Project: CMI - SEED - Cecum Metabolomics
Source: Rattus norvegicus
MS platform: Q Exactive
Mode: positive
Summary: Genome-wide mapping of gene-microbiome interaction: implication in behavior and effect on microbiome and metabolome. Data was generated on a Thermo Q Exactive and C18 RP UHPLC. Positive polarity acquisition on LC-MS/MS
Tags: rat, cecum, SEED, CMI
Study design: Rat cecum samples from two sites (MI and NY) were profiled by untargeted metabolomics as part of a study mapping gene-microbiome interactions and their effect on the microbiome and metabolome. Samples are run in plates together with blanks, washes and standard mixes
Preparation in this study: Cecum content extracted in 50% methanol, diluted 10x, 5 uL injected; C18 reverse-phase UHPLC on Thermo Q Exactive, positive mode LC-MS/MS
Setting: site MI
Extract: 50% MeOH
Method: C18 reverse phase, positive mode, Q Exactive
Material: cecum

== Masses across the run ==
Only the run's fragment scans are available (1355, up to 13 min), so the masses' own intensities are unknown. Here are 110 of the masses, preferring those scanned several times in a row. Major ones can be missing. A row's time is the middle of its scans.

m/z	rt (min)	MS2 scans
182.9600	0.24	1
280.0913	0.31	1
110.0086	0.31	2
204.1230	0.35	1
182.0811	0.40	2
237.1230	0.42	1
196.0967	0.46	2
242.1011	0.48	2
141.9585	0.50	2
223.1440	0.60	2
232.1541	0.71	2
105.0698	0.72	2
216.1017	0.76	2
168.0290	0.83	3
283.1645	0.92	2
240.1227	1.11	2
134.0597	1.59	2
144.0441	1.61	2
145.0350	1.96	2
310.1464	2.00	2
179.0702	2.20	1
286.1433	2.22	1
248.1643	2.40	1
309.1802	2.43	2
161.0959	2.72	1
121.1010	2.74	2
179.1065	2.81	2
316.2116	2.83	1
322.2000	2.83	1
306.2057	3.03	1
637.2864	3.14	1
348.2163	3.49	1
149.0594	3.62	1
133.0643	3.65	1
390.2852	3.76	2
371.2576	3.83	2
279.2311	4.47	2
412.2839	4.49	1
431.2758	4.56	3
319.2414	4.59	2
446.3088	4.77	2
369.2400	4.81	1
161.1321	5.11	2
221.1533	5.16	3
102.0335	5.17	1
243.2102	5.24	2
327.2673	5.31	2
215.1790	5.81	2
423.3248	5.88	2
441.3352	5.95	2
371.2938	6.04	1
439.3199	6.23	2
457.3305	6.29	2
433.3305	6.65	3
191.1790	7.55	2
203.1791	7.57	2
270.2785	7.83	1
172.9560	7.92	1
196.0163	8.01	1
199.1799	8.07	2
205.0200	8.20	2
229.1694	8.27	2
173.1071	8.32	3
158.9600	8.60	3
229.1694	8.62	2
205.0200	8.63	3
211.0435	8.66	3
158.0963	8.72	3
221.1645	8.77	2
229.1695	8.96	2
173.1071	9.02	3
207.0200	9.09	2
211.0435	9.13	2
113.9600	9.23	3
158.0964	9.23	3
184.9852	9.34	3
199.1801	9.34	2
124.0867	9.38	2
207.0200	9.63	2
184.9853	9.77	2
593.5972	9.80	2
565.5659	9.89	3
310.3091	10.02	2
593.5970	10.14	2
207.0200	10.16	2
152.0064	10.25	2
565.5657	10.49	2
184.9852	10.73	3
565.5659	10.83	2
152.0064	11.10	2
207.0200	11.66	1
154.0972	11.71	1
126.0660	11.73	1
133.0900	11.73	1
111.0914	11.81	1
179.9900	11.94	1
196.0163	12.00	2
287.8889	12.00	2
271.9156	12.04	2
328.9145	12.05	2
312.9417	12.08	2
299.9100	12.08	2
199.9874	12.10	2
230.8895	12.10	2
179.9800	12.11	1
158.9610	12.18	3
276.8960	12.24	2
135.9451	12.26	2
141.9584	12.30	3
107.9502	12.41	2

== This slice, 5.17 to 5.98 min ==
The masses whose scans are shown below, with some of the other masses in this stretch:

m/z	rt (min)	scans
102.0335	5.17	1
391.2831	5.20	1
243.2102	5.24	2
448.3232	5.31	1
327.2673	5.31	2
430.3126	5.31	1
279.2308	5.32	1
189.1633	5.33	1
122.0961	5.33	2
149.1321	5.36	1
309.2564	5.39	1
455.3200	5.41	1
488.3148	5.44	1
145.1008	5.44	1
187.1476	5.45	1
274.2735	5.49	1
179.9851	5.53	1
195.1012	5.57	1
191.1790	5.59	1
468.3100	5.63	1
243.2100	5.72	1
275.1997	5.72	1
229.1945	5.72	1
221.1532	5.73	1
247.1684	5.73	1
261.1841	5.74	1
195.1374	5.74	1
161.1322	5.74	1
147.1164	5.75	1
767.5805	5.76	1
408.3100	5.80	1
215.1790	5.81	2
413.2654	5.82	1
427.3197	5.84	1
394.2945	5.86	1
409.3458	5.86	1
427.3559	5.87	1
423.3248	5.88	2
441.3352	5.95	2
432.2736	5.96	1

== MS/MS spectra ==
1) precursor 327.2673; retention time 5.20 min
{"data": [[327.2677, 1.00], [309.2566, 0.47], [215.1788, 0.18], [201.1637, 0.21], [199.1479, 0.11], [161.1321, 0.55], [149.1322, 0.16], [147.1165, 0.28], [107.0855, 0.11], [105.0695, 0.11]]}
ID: Ion formula C23H35O+; adduct and structure open.
Peaks:
327.2677: C23H35O+ precursor
309.2566: C23H33+ (loss of H2O)
215.1788: C16H23+ (loss of C7H12O)
201.1637: C15H21+ (loss of C8H14O)
199.1479: C15H19+ (loss of C8H16O)
161.1321: C12H17+ (loss of C11H18O)
149.1322: C11H17+ (loss of C12H18O)
147.1165: C11H15+ (loss of C12H20O)
107.0855: C8H11+
105.0695: C8H9+
Possible structures for C23H34O [M+H]+ (probability):
C=C1C=CCC23CCC4C(CCC5CC(O)CCC54C)C2CCC13 0.07
C#CC(C)C1CCC2C3CC=C4CC(O)CCC4(C)C3CCC12C 0.06
CC1CC(O)CC2CCC3=C4CCC5CCCCC5C4=CCC3C12 0.03
not listed 0.84

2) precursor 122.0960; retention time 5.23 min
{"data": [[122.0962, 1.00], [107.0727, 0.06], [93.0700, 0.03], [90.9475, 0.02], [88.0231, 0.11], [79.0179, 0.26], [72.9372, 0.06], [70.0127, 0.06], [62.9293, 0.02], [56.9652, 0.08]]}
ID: C8H12N+; most likely C8H11N as [M+H]+. No structure assigned.

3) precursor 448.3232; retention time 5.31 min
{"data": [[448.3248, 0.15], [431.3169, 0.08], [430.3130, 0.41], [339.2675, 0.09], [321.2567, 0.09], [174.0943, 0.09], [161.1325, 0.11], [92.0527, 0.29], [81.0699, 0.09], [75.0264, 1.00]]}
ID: Level 3: related to the [M+H-H2O]+ ion of Met-CDCA, CSCCC(NC(=O)CCC(C)C1CCC2C3C(O)CC4CC(O)CCC4(C)C3CCC12C)C(=O)O, with -C2H2O2 (-58.0055 Da). Ion formula C27H46NO2S+. The formula is firmer than the structure.
Peaks:
448.3248: C27H46NO2S+ precursor
430.3130: C27H44NOS+ (loss of H2O)
339.2675: C24H35O+
321.2567: C24H33+
174.0943: C8H16NOS+
161.1325: C12H17+
92.0527: C3H10NS+
81.0699: C6H9+
75.0264: C3H7S+

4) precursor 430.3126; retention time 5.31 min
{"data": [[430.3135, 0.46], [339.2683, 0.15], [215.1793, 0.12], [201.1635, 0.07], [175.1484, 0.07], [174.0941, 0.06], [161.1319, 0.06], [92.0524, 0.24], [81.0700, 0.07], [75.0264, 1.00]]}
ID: Tentative composition C27H44NOS+. Possibly formed in the source.
Peaks:
430.3135: C27H44NOS+ precursor
339.2683: C24H35O+ (loss of C3H9NS)
215.1793: C16H23+
201.1635: C15H21+
175.1484: C13H19+
174.0941: C8H16NOS+
161.1319: C12H17+
92.0524: C3H10NS+
81.0700: C6H9+
75.0264: C3H7S+

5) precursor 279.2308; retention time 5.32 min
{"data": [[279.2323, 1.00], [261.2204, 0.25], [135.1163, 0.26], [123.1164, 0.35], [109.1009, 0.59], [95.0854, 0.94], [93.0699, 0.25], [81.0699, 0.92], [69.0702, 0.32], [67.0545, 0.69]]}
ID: Ion formula C18H31O2+; adduct and structure open.
Peaks:
279.2323: C18H31O2+ precursor
261.2204: C18H29O+ (loss of H2O)
135.1163: C10H15+ (loss of C8H16O2)
123.1164: C9H15+ (loss of C9H16O2)
109.1009: C8H13+ (loss of C10H18O2)
95.0854: C7H11+ (loss of C11H20O2)
93.0699: C7H9+ (loss of C11H22O2)
81.0699: C6H9+ (loss of C12H22O2)
69.0702: C5H9+
67.0545: C5H7+

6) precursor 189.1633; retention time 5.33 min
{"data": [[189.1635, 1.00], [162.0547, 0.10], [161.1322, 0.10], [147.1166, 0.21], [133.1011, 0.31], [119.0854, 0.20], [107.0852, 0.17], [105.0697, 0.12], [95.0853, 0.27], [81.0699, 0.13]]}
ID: Ion formula C14H21+; adduct and structure open.
Peaks:
189.1635: C14H21+ precursor
161.1322: C12H17+ (loss of C2H4)
147.1166: C11H15+ (loss of C3H6)
133.1011: C10H13+ (loss of C4H8)
119.0854: C9H11+ (loss of C5H10)
107.0852: C8H11+ (loss of C6H10)
105.0697: C8H9+ (loss of C6H12)
95.0853: C7H11+ (loss of C7H10)
81.0699: C6H9+ (loss of C8H12)

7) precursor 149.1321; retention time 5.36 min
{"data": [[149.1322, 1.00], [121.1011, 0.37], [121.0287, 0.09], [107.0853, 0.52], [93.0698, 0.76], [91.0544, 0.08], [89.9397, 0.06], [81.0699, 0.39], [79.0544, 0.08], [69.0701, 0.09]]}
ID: Ion formula C11H17+; adduct and structure open.
Peaks:
149.1322: C11H17+ precursor
121.1011: C9H13+ (loss of C2H4)
107.0853: C8H11+ (loss of C3H6)
93.0698: C7H9+ (loss of C4H8)
91.0544: C7H7+ (loss of C4H10)
81.0699: C6H9+ (loss of C5H8)
79.0544: C6H7+ (loss of C5H10)
69.0701: C5H9+ (loss of C6H8)

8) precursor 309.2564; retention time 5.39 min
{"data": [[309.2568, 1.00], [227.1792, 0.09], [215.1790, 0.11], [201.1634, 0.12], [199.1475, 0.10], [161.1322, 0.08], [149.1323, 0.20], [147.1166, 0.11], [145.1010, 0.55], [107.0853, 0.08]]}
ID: Ion formula C23H33+; adduct and structure open. Possibly formed in the source.
Peaks:
309.2568: C23H33+ precursor
227.1792: C17H23+ (loss of C6H10)
215.1790: C16H23+ (loss of C7H10)
201.1634: C15H21+ (loss of C8H12)
199.1475: C15H19+ (loss of C8H14)
161.1322: C12H17+ (loss of C11H16)
149.1323: C11H17+ (loss of C12H16)
147.1166: C11H15+ (loss of C12H18)
145.1010: C11H13+ (loss of C12H20)
107.0853: C8H11+

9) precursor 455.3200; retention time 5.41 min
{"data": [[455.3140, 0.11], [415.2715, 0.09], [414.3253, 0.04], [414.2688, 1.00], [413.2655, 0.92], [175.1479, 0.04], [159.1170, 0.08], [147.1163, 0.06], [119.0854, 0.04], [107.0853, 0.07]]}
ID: Fragments with one fitting formula: 159.1170 C12H15+, 147.1163 C11H15+, 107.0853 C8H11+.

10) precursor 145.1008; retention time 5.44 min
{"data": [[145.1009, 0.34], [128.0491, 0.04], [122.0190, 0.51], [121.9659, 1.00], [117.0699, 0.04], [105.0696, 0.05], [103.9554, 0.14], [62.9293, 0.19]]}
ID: Tentative composition C11H13+. Possibly formed in the source. Much of the strong signal is not assigned to this ion.

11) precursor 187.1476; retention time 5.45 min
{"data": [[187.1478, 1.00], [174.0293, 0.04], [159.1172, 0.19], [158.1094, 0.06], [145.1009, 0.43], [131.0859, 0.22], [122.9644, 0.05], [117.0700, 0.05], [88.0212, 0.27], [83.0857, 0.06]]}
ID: Ion formula C14H19+; adduct and structure open.
Peaks:
187.1478: C14H19+ precursor
159.1172: C12H15+ (loss of C2H4)
158.1094: C12H14+•
145.1009: C11H13+ (loss of C3H6)
131.0859: C10H11+ (loss of C4H8)
117.0700: C9H9+ (loss of C5H10)
83.0857: C6H11+ (loss of C8H8)

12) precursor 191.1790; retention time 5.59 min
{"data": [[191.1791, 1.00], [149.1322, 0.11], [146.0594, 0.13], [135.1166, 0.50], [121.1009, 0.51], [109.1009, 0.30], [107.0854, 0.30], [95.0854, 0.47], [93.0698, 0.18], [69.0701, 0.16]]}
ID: Ion formula C14H23+; adduct and structure open.
Peaks:
191.1791: C14H23+ precursor
149.1322: C11H17+ (loss of C3H6)
135.1166: C10H15+ (loss of C4H8)
121.1009: C9H13+ (loss of C5H10)
109.1009: C8H13+ (loss of C6H10)
107.0854: C8H11+ (loss of C6H12)
95.0854: C7H11+ (loss of C7H12)
93.0698: C7H9+ (loss of C7H14)
69.0701: C5H9+ (loss of C9H14)

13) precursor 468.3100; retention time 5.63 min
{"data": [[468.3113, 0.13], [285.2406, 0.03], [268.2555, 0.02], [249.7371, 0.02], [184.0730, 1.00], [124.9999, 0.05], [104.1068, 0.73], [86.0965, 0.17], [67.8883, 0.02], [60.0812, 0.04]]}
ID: [M+H]+ of LPC 14:0, C22H46NO7P (rule-based lipid annotation).
Peaks:
468.3113: C22H47NO7P+ precursor
184.0730: C5H15NO4P+
124.9999: C2H6O4P+
104.1068: C5H14NO+
86.0965: C5H12N+
60.0812: C3H10N+

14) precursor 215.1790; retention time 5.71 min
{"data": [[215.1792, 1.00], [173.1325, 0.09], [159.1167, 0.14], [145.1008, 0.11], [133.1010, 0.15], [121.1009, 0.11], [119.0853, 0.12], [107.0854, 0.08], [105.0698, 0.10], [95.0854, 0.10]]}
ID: Ion formula C16H23+; adduct and structure open.
Peaks:
215.1792: C16H23+ precursor
173.1325: C13H17+ (loss of C3H6)
159.1167: C12H15+ (loss of C4H8)
145.1008: C11H13+ (loss of C5H10)
133.1010: C10H13+ (loss of C6H10)
121.1009: C9H13+ (loss of C7H10)
119.0853: C9H11+ (loss of C7H12)
107.0854: C8H11+ (loss of C8H12)
105.0698: C8H9+ (loss of C8H14)
95.0854: C7H11+ (loss of C9H12)

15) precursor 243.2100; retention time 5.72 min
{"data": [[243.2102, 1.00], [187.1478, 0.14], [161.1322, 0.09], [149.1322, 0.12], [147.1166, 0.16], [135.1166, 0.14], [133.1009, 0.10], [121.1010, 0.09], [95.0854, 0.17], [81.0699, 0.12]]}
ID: Ion formula C18H27+; adduct and structure open.
Peaks:
243.2102: C18H27+ precursor
187.1478: C14H19+ (loss of C4H8)
161.1322: C12H17+ (loss of C6H10)
149.1322: C11H17+ (loss of C7H10)
147.1166: C11H15+ (loss of C7H12)
135.1166: C10H15+ (loss of C8H12)
133.1009: C10H13+ (loss of C8H14)
121.1010: C9H13+ (loss of C9H14)
95.0854: C7H11+ (loss of C11H16)
81.0699: C6H9+ (loss of C12H18)

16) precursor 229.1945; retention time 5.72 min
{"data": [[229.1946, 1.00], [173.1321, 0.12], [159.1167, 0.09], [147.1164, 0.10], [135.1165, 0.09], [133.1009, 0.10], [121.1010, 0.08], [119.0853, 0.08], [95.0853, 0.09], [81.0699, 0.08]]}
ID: Ion formula C17H25+; adduct and structure open.
Peaks:
229.1946: C17H25+ precursor
173.1321: C13H17+ (loss of C4H8)
159.1167: C12H15+ (loss of C5H10)
147.1164: C11H15+ (loss of C6H10)
135.1165: C10H15+ (loss of C7H10)
133.1009: C10H13+ (loss of C7H12)
121.1010: C9H13+ (loss of C8H12)
119.0853: C9H11+ (loss of C8H14)
95.0853: C7H11+ (loss of C10H14)
81.0699: C6H9+ (loss of C11H16)

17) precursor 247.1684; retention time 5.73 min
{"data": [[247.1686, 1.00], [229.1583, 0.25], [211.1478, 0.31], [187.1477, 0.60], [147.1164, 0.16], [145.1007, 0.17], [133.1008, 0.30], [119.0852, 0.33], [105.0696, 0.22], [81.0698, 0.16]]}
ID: Ion formula C16H23O2+; adduct and structure open.
Peaks:
247.1686: C16H23O2+ precursor
229.1583: C16H21O+ (loss of H2O)
211.1478: C16H19+ (loss of 2 H2O)
187.1477: C14H19+ (loss of C2H4O2)
147.1164: C11H15+ (loss of C5H8O2)
145.1007: C11H13+ (loss of C5H10O2)
133.1008: C10H13+ (loss of C6H10O2)
119.0852: C9H11+ (loss of C7H12O2)
105.0696: C8H9+ (loss of C8H14O2)
81.0698: C6H9+ (loss of C10H14O2)

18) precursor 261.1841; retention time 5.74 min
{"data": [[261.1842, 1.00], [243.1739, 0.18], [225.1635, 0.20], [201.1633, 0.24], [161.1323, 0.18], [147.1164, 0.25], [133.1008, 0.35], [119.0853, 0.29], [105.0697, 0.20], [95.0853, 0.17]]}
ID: Ion formula C17H25O2+; adduct and structure open.
Peaks:
261.1842: C17H25O2+ precursor
243.1739: C17H23O+ (loss of H2O)
225.1635: C17H21+ (loss of 2 H2O)
201.1633: C15H21+ (loss of C2H4O2)
161.1323: C12H17+ (loss of C5H8O2)
147.1164: C11H15+ (loss of C6H10O2)
133.1008: C10H13+ (loss of C7H12O2)
119.0853: C9H11+ (loss of C8H14O2)
105.0697: C8H9+ (loss of C9H16O2)
95.0853: C7H11+ (loss of C10H14O2)

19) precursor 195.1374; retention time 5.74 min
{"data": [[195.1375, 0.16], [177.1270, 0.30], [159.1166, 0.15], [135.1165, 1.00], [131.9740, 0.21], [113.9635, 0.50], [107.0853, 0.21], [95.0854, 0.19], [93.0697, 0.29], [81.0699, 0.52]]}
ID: C12H19O2+; most likely C12H18O2 as [M+H]+. No structure assigned.
Peaks:
195.1375: C12H19O2+ precursor
177.1270: C12H17O+ (loss of H2O)
159.1166: C12H15+ (loss of 2 H2O)
135.1165: C10H15+ (loss of C2H4O2)
107.0853: C8H11+ (loss of C4H8O2)
95.0854: C7H11+ (loss of C5H8O2)
93.0697: C7H9+ (loss of C5H10O2)
81.0699: C6H9+ (loss of C6H10O2)

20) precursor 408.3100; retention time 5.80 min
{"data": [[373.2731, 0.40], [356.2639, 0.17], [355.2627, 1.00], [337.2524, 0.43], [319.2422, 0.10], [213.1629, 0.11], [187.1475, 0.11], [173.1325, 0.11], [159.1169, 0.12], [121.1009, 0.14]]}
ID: Tentatively 7alpha-hydroxy-3-oxo-5beta-cholan-24-oate, CC(CCC(=O)O)C1CCC2C3C(O)CC4CC(=O)CCC4(C)C3CCC12C or a related isomer (C24H38O4, [M+NH4]+).
Peaks:
373.2731: C24H37O3+ (loss of H2O + NH3)
355.2627: C24H35O2+ (loss of 2 H2O + NH3)
337.2524: C24H33O+
319.2422: C24H31+
213.1629: C16H21+
187.1475: C14H19+
173.1325: C13H17+
159.1169: C12H15+
121.1009: C9H13+

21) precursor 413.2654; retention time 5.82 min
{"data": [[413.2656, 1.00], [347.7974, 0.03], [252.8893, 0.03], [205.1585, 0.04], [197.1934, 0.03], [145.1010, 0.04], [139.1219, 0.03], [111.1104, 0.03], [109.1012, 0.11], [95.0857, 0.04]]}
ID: Appears at about the same time as scan 20, and the two masses fit one molecule, C24H38O4, as [M+NH4]+ there and [M+Na]+ here. That would make the ion C24H38NaO4+.
Peaks:
413.2656: C24H38NaO4+ precursor
205.1585: C14H21O+
145.1010: C11H13+
109.1012: C8H13+
95.0857: C7H11+

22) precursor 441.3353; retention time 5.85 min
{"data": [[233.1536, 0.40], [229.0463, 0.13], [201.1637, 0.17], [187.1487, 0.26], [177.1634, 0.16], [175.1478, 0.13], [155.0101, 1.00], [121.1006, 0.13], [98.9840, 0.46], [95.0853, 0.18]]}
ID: Ion formula C29H45O3+; adduct and structure open. This scan alone may not settle the call.
Peaks:
233.1536: C15H21O2+
201.1637: C15H21+
187.1487: C14H19+
177.1634: C13H21+
175.1478: C13H19+
121.1006: C9H13+
95.0853: C7H11+
Possible structures for C29H44O3 [M+H]+ (probability):
Akebonic Acid, C=C1CCC2(C(=O)O)CCC3(C)C(=CCC4C5(C)CCC(O)C(C)(C)C5CCC43C)C2C1 0.11
not listed 0.89

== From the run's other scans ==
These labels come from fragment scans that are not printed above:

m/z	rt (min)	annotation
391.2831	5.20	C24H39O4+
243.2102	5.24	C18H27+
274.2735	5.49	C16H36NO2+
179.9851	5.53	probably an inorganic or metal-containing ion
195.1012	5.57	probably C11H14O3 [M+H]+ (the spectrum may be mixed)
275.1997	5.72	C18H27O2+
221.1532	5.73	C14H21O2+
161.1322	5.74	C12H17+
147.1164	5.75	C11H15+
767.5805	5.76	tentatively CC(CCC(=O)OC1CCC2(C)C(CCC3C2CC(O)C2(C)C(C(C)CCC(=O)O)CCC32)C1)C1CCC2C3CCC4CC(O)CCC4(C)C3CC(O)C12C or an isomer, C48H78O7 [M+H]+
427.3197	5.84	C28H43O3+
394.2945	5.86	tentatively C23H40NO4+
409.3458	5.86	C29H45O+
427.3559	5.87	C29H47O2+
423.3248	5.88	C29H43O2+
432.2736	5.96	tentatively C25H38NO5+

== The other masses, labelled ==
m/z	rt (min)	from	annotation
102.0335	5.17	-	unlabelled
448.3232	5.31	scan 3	C27H46NO2S+
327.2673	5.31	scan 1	C23H35O+
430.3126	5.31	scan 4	tentatively C27H44NOS+
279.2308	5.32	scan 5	C18H31O2+
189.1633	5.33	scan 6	C14H21+
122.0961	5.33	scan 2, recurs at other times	probably C8H11N [M+H]+ (perhaps background, or a peak's tail)
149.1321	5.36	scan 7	C11H17+
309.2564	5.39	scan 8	probably C23H33+
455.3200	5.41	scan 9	unlabelled
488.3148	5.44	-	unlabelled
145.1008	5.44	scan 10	tentatively C11H13+ (the spectrum may be mixed)
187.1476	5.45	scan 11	C14H19+
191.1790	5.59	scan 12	C14H23+
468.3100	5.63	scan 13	LPC 14:0, C22H46NO7P [M+H]+
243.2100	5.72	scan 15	C18H27+
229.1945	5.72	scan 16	C17H25+
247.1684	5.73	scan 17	C16H23O2+
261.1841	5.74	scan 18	C17H25O2+
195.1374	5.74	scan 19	probably C12H18O2 [M+H]+
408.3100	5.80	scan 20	tentatively 7alpha-hydroxy-3-oxo-5beta-cholan-24-oate or an isomer, C24H38O4 [M+NH4]+
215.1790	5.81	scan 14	C16H23+
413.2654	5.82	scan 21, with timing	probably [M+Na]+ of the molecule that gives 408.3100 (tentatively 7alpha-hydroxy-3-oxo-5beta-cholan-24-oate or an isomer)
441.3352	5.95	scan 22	probably C29H45O3+

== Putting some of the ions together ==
- At 5.80 min, 2 masses probably come from one molecule, tentatively 7alpha-hydroxy-3-oxo-5beta-cholan-24-oate or an isomer (C24H38O4): 408.3100 [M+NH4]+ and 413.2654 [M+Na]+.